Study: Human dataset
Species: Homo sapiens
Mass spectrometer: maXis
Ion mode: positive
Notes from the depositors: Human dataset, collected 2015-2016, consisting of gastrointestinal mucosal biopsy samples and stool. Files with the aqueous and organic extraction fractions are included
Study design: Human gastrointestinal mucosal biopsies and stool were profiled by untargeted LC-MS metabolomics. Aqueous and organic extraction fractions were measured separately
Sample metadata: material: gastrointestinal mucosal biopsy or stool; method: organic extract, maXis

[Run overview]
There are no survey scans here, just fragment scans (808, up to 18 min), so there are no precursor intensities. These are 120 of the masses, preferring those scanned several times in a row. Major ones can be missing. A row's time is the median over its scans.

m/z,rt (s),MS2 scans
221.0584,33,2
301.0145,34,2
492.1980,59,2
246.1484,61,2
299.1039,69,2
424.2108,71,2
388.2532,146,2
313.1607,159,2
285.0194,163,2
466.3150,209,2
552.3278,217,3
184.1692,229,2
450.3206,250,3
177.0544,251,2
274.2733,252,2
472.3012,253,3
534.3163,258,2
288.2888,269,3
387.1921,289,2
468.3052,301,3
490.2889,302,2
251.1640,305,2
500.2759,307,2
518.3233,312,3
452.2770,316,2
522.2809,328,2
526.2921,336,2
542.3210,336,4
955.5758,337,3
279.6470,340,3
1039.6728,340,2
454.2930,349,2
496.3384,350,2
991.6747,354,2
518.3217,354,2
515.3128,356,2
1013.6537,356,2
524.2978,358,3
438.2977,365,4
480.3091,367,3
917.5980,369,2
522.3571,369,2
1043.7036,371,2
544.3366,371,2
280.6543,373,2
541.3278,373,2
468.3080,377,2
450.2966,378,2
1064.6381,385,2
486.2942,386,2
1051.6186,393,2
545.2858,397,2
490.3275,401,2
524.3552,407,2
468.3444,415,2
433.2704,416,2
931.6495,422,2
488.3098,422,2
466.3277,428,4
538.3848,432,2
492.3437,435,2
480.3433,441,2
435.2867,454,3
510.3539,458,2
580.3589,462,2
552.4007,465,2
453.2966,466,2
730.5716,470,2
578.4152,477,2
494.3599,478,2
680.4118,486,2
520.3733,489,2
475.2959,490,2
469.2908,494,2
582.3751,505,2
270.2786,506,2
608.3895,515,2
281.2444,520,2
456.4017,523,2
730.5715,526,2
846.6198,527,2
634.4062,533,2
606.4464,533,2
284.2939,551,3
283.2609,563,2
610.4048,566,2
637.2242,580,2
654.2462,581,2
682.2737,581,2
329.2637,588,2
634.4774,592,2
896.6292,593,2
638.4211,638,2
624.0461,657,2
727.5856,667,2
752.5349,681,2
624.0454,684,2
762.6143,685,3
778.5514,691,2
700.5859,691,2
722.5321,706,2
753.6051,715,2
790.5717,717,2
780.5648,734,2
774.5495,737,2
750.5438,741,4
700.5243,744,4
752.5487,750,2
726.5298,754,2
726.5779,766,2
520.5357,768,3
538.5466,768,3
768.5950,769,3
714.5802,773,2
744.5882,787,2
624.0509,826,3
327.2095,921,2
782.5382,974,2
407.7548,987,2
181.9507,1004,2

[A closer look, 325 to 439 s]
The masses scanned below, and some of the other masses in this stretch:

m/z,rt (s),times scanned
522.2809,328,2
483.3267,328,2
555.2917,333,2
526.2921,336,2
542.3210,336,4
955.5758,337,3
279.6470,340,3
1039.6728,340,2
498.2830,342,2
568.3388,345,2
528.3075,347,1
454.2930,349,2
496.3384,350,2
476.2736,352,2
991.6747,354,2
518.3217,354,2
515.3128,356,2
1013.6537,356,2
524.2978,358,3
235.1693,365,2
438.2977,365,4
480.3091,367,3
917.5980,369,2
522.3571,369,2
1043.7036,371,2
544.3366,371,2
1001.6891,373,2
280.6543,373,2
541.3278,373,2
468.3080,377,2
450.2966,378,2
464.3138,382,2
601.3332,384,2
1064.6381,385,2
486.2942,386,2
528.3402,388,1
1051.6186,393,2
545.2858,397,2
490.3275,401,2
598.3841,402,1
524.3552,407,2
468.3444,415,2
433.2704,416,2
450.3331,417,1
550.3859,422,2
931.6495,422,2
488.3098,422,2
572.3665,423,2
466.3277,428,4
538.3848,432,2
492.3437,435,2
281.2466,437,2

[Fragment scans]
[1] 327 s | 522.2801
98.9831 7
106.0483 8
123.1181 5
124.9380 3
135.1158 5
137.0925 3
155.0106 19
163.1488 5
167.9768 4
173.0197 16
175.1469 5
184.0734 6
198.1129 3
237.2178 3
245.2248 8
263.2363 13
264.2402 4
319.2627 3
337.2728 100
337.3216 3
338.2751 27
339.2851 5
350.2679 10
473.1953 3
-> C24H45NO9P+; most likely C24H44NO9P as [M+H]+. No structure assigned. (p = 0.96). Class: Glycerophospholipids.
Assigned peaks:
98.9831 H4O4P+
106.0483 C3H8NO3+
135.1158 C10H15+
155.0106 C3H8O5P+
173.0197 C3H10O6P+
175.1469 C13H19+
245.2248 C18H29+
263.2363 C18H31O+
337.2728 C21H37O3+
339.2851 C21H39O3+
350.2679 C21H36NO3+

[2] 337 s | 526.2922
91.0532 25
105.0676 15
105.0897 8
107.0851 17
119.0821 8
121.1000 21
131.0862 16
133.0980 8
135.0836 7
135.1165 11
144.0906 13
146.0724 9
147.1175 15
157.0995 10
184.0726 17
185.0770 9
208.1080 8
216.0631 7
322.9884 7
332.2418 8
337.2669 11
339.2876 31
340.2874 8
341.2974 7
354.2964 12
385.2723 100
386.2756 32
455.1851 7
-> Ion formula C27H45NO7P+; adduct and structure open. (p = 0.95).
Assigned peaks:
91.0532 C7H7+
105.0897 C5H13O2+
107.0851 C8H11+
121.1000 C9H13+
131.0862 C10H11+
135.1165 C10H15+
157.0995 C12H13+
208.1080 C8H19NO3P+
339.2876 C21H39O3+
354.2964 C21H40NO3+
385.2723 C25H37O3+

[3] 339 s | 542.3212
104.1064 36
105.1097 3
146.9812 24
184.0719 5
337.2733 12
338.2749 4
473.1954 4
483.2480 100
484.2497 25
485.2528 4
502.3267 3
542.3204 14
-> C26H50NNaO7P+; most likely C26H50NO7P as [M+Na]+. No structure assigned. (p = 0.99). Class: Glycerophospholipids.
Assigned peaks:
104.1064 C5H14NO+
146.9812 C2H5NaO4P+
337.2733 C21H37O3+
483.2480 C23H41NaO7P+ (loss of C3H9N)

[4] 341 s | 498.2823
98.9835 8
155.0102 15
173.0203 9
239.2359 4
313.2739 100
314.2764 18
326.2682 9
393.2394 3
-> Ion formula C22H45NO9P+; adduct and structure open. (p = 1.00). Class: Glycerophospholipids.
Assigned peaks:
98.9835 H4O4P+
155.0102 C3H8O5P+
173.0203 C3H10O6P+
239.2359 C16H31O+
313.2739 C19H37O3+
326.2682 C19H36NO3+

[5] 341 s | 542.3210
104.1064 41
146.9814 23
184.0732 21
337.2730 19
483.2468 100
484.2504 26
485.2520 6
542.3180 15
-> Ion formula C26H50NNaO7P+; adduct and structure open. (p = 0.99). Class: Glycerophospholipids.
Assigned peaks:
104.1064 C5H14NO+
146.9814 C2H5NaO4P+
337.2730 C21H37O3+
483.2468 C23H41NaO7P+ (loss of C3H9N)
542.3180 C26H50NNaO7P+ precursor

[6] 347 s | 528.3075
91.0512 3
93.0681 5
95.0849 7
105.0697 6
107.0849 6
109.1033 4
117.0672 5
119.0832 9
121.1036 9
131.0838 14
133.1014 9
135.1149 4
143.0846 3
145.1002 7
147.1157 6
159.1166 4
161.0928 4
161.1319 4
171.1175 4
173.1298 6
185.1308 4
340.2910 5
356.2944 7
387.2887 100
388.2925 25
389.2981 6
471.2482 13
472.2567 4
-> Ion formula C27H47NO7P+; adduct and structure open. (p = 0.97). Class: Glycerophospholipids.
Assigned peaks:
95.0849 C7H11+
105.0697 C8H9+
107.0849 C8H11+
131.0838 C10H11+
133.1014 C10H13+
145.1002 C11H13+
147.1157 C11H15+
159.1166 C12H15+
161.1319 C12H17+
356.2944 C24H38NO+
387.2887 C25H39O3+
471.2482 C24H40O7P+ (loss of C3H7N)

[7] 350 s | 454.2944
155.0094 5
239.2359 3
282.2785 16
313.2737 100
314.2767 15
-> Lipid LPE 16:0 (C21H44NO7P, [M+H]+), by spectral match. The spectrum gives chain length, not branching or attachment site. Compound class: lysophosphatidylethanolamine.
Assigned peaks:
155.0094 C3H8O5P+
239.2359 C16H31O+
282.2785 C18H36NO+
313.2737 C19H37O3+

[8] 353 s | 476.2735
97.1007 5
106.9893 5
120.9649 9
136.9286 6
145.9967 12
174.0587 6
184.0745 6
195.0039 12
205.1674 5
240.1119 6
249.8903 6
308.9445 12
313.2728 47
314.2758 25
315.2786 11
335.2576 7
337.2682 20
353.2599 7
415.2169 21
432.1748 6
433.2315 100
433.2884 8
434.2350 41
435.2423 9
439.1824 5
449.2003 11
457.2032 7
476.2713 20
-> Elutes with scan 7, and the two masses fit one molecule, C21H44NO7P, as [M+H]+ there and [M+Na]+ here. So this ion is probably C21H44NNaO7P+.
Assigned peaks:
97.1007 C7H13+
106.9893 C2H4O3P+
145.9967 C2H6NNaO3P+
313.2728 C19H37O3+
337.2682 C19H38NaO3+
415.2169 C19H37NaO6P+ (loss of C2H7NO)
433.2315 C19H39NaO7P+ (loss of C2H5N)
476.2713 C21H44NNaO7P+ precursor

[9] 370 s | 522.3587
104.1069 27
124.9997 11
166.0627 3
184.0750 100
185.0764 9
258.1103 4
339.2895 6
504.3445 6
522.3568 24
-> [M+H]+ of LPC 18:1, C26H52NO7P; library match, given at the level the spectrum supports.
Assigned peaks:
104.1069 C5H14NO+
124.9997 C2H6O4P+
166.0627 C5H13NO3P+
339.2895 C21H39O3+
504.3445 C26H51NO6P+ (loss of H2O)
522.3568 C26H53NO7P+ precursor

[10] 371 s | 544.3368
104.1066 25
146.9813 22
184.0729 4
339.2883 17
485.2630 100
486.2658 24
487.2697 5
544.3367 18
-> Comes out with scan 9, and the two masses fit one molecule, C26H52NO7P, as [M+H]+ there and [M+Na]+ here. So this ion is probably C26H52NNaO7P+.
Assigned peaks:
104.1066 C5H14NO+
146.9813 C2H5NaO4P+
339.2883 C21H39O3+
485.2630 C23H43NaO7P+ (loss of C3H9N)
544.3367 C26H52NNaO7P+ precursor

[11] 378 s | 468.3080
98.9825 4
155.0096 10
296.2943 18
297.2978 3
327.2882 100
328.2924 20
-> Lipid: LPE 17:0 (C22H46NO7P, [M+H]+).
Assigned peaks:
155.0096 C3H8O5P+
296.2943 C19H38NO+
327.2882 C20H39O3+

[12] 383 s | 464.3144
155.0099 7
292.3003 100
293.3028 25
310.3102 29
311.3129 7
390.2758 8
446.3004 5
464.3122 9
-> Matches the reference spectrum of LPE O-18:2: C23H46NO6P, ion [M+H]+.
Assigned peaks:
155.0099 C3H8O5P+
292.3003 C20H38N+
310.3102 C20H40NO+
390.2758 C20H41NO4P+ (loss of C3H6O2)
446.3004 C23H45NO5P+ (loss of H2O)
464.3122 C23H47NO6P+ precursor

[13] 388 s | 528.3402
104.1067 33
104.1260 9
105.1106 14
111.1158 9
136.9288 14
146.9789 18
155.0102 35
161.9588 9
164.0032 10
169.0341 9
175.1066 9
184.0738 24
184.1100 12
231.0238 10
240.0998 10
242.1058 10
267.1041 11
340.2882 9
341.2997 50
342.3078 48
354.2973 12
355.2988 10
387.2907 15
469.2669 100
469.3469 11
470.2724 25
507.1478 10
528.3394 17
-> Probably LPC O-18:2, C26H52NO6P, as [M+Na]+. (p = 0.84).
Assigned peaks:
104.1067 C5H14NO+
111.1158 C8H15+
355.2988 C25H39O+
469.2669 C23H43NaO6P+ (loss of C3H9N)
528.3394 C26H52NNaO6P+ precursor

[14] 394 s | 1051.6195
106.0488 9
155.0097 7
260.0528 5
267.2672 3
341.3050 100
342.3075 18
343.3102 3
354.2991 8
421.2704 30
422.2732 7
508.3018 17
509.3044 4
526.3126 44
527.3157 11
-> Ion formula C48H97N2O18P2+; adduct and structure open. (p = 0.95). Class: Glycerophospholipids.
Assigned peaks:
106.0488 C3H8NO3+
155.0097 C3H8O5P+
354.2991 C21H40NO3+

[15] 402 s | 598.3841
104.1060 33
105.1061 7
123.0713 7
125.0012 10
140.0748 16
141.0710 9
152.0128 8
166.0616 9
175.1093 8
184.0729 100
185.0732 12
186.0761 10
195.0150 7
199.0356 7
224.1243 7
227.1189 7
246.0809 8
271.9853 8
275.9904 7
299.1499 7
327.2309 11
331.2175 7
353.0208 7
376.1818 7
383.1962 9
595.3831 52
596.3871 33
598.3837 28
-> Lipid: LPC 24:5 (C32H56NO7P, [M+H]+).
Assigned peaks:
104.1060 C5H14NO+
166.0616 C5H13NO3P+
199.0356 C5H12O6P+
327.2309 C22H31O2+
383.1962 C20H32O5P+
598.3837 C32H57NO7P+ precursor

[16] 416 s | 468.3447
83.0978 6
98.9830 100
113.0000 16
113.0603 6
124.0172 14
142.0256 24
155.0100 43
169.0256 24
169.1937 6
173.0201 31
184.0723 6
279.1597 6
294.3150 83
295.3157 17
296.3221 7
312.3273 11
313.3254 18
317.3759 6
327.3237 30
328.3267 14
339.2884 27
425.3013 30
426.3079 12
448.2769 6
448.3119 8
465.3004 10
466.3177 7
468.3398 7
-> Ion formula C23H51NO6P+; adduct and structure open. (p = 0.99). Class: Glycerophospholipids.
Assigned peaks:
98.9830 H4O4P+
113.0000 CH6O4P+
113.0603 C6H9O2+
142.0256 C2H9NO4P+
155.0100 C3H8O5P+
169.0256 C4H10O5P+
169.1937 C12H25+
173.0201 C3H10O6P+
294.3150 C20H40N+
327.3237 C21H43O2+
339.2884 C21H39O3+
425.3013 C21H46O6P+ (loss of C2H5N)
468.3398 C23H51NO6P+ precursor

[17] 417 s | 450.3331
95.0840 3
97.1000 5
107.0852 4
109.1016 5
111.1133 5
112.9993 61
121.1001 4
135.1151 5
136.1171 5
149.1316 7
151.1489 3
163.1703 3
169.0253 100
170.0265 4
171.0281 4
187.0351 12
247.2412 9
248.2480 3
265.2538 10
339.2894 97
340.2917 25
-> Tentative composition C23H49NO5P+. Another ion of the same compound would help confirm this. (p = 0.63).
Assigned peaks:
97.1000 C7H13+
107.0852 C8H11+
109.1016 C8H13+
112.9993 CH6O4P+
135.1151 C10H15+
149.1316 C11H17+
169.0253 C4H10O5P+
247.2412 C18H31+

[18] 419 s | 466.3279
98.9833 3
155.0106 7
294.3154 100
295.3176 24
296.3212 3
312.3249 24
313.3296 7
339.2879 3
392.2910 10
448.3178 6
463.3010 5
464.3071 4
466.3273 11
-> Ion formula C23H49NO6P+; adduct and structure open. (p = 1.00). Class: Glycerophospholipids.
Assigned peaks:
155.0106 C3H8O5P+
294.3154 C20H40N+
312.3249 C20H42NO+
392.2910 C20H43NO4P+ (loss of C3H6O2)
448.3178 C23H47NO5P+ (loss of H2O)
466.3273 C23H49NO6P+ precursor

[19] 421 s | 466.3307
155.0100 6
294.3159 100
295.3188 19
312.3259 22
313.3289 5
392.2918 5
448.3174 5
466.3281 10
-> Ion formula C23H49NO6P+; adduct and structure open. (p = 1.00).
Assigned peaks:
155.0100 C3H8O5P+
294.3159 C20H40N+
312.3259 C20H42NO+
392.2918 C20H43NO4P+ (loss of C3H6O2)
448.3174 C23H47NO5P+ (loss of H2O)
466.3281 C23H49NO6P+ precursor

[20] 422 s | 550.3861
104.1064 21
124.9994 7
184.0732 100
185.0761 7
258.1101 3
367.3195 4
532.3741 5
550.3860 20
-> Lipid: LPC 20:1 (C28H56NO7P, [M+H]+).
Assigned peaks:
104.1064 C5H14NO+
124.9994 C2H6O4P+
532.3741 C28H55NO6P+ (loss of H2O)
550.3860 C28H57NO7P+ precursor

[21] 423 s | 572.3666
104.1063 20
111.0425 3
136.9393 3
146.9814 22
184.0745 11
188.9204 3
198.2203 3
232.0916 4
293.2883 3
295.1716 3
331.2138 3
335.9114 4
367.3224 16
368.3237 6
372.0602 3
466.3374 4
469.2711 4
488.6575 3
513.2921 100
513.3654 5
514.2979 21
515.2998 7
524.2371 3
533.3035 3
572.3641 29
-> Appears at about the same time as scan 20, and together they fit one molecule, C28H56NO7P, as [M+H]+ there and [M+Na]+ here. That would make the ion C28H56NNaO7P+.
Assigned peaks:
104.1063 C5H14NO+
146.9814 C2H5NaO4P+
466.3374 C25H50NNaO3P+
513.2921 C25H47NaO7P+ (loss of C3H9N)
513.3654 C27H55NaO5P+ (loss of CHNO2)
572.3641 C28H56NNaO7P+ precursor

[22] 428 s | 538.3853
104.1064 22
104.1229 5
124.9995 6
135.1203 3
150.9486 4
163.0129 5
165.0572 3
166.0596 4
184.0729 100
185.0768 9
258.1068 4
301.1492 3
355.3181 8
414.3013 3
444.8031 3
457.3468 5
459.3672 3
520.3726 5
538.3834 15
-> LPC 19:0, C27H56NO7P, [M+H]+; lysophosphatidylcholine by its class-specific fragments. Branching and the place of the chain on the backbone are not determined.
Assigned peaks:
104.1064 C5H14NO+
124.9995 C2H6O4P+
355.3181 C22H43O3+
520.3726 C27H55NO6P+ (loss of H2O)
538.3834 C27H57NO7P+ precursor

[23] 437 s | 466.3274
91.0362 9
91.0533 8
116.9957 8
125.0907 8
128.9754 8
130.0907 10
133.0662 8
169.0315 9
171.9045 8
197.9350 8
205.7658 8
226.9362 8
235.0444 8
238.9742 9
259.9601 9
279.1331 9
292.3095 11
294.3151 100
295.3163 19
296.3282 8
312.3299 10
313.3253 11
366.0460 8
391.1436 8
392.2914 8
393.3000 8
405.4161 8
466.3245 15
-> Ion formula C23H49NO6P+; adduct and structure open. (p = 0.95). Class: Glycerophospholipids.
Assigned peaks:
91.0533 C7H7+
279.1331 C12H24O5P+
294.3151 C20H40N+
296.3282 C20H42N+
392.2914 C20H43NO4P+ (loss of C3H6O2)
466.3245 C23H49NO6P+ precursor

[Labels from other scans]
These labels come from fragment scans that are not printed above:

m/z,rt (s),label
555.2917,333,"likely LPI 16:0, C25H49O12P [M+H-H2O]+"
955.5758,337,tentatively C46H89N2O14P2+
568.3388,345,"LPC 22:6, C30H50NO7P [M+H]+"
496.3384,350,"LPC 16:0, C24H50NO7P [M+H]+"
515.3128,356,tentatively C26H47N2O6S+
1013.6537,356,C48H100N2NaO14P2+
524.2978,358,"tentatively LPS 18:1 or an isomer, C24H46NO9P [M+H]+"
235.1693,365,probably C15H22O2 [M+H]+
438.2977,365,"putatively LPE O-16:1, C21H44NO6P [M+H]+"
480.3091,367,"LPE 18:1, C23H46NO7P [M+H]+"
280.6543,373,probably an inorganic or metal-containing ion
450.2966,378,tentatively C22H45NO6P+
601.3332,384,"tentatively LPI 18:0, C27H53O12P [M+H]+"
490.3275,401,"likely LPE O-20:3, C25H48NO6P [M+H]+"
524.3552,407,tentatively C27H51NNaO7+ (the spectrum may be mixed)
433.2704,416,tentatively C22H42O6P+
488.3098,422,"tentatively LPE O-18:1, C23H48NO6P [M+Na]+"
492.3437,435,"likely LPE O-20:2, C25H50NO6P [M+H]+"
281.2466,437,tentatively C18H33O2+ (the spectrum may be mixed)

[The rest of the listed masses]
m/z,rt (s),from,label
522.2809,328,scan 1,probably C24H44NO9P [M+H]+
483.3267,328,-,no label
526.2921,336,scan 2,C27H45NO7P+
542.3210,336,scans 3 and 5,probably C26H50NO7P [M+Na]+
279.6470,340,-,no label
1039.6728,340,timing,probably [2M+H]+ of the molecule that gives 542.3210 (C26H50NO7P)
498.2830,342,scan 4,C22H45NO9P+
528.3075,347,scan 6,C27H47NO7P+
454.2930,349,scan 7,"putatively LPE 16:0, C21H44NO7P [M+H]+"
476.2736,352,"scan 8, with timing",probably [M+Na]+ of the molecule that gives 454.2930 (putatively LPE 16:0)
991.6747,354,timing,probably [2M+H]+ of the molecule that gives 496.3384 (LPC 16:0)
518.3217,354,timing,probably [M+Na]+ of the molecule that gives 496.3384 (LPC 16:0)
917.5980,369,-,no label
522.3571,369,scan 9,"putatively LPC 18:1, C26H52NO7P [M+H]+"
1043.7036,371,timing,probably [2M+H]+ of the molecule that gives 522.3571 (putatively LPC 18:1)
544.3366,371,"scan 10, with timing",probably [M+Na]+ of the molecule that gives 522.3571 (putatively LPC 18:1)
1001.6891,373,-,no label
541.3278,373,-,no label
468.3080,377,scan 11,"LPE 17:0, C22H46NO7P [M+H]+"
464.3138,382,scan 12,"putatively LPE O-18:2, C23H46NO6P [M+H]+"
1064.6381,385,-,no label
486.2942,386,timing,probably [M+Na]+ of the molecule that gives 464.3138 (putatively LPE O-18:2)
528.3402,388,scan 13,"likely LPC O-18:2, C26H52NO6P [M+Na]+"
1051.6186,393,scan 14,C48H97N2O18P2+
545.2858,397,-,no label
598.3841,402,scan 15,"LPC 24:5, C32H56NO7P [M+H]+"
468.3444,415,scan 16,C23H51NO6P+
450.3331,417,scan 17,tentatively C23H49NO5P+
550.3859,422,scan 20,"LPC 20:1, C28H56NO7P [M+H]+"
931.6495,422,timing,probably [2M+H]+ of the molecule that gives 488.3098 (tentatively LPE O-18:1)
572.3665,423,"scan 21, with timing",probably [M+Na]+ of the molecule that gives 550.3859 (LPC 20:1)
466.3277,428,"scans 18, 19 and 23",C23H49NO6P+
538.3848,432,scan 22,"LPC 19:0, C27H56NO7P [M+H]+"

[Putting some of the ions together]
- At 336 s, 2 masses probably come from one molecule, C26H50NO7P: 542.3210 [M+Na]+ and 1039.6728 [2M+H]+.
- At 349 s, 2 masses probably come from one molecule, putatively LPE 16:0 (C21H44NO7P): 454.2930 [M+H]+ and 476.2736 [M+Na]+.
- At 350 s, 3 masses probably come from one molecule, LPC 16:0 (C24H50NO7P): 496.3384 [M+H]+, 518.3217 [M+Na]+ and 991.6747 [2M+H]+.
- At 369 s, 3 masses probably come from one molecule, putatively LPC 18:1 (C26H52NO7P): 522.3571 [M+H]+, 544.3366 [M+Na]+ and 1043.7036 [2M+H]+.
- At 382 s, 2 masses probably come from one molecule, putatively LPE O-18:2 (C23H46NO6P): 464.3138 [M+H]+ and 486.2942 [M+Na]+.
- At 422 s, 2 masses probably come from one molecule, LPC 20:1 (C28H56NO7P): 550.3859 [M+H]+ and 572.3665 [M+Na]+.
- At 422 s, 2 masses probably come from one molecule, tentatively LPE O-18:1 (C23H48NO6P): 488.3098 [M+Na]+ and 931.6495 [2M+H]+.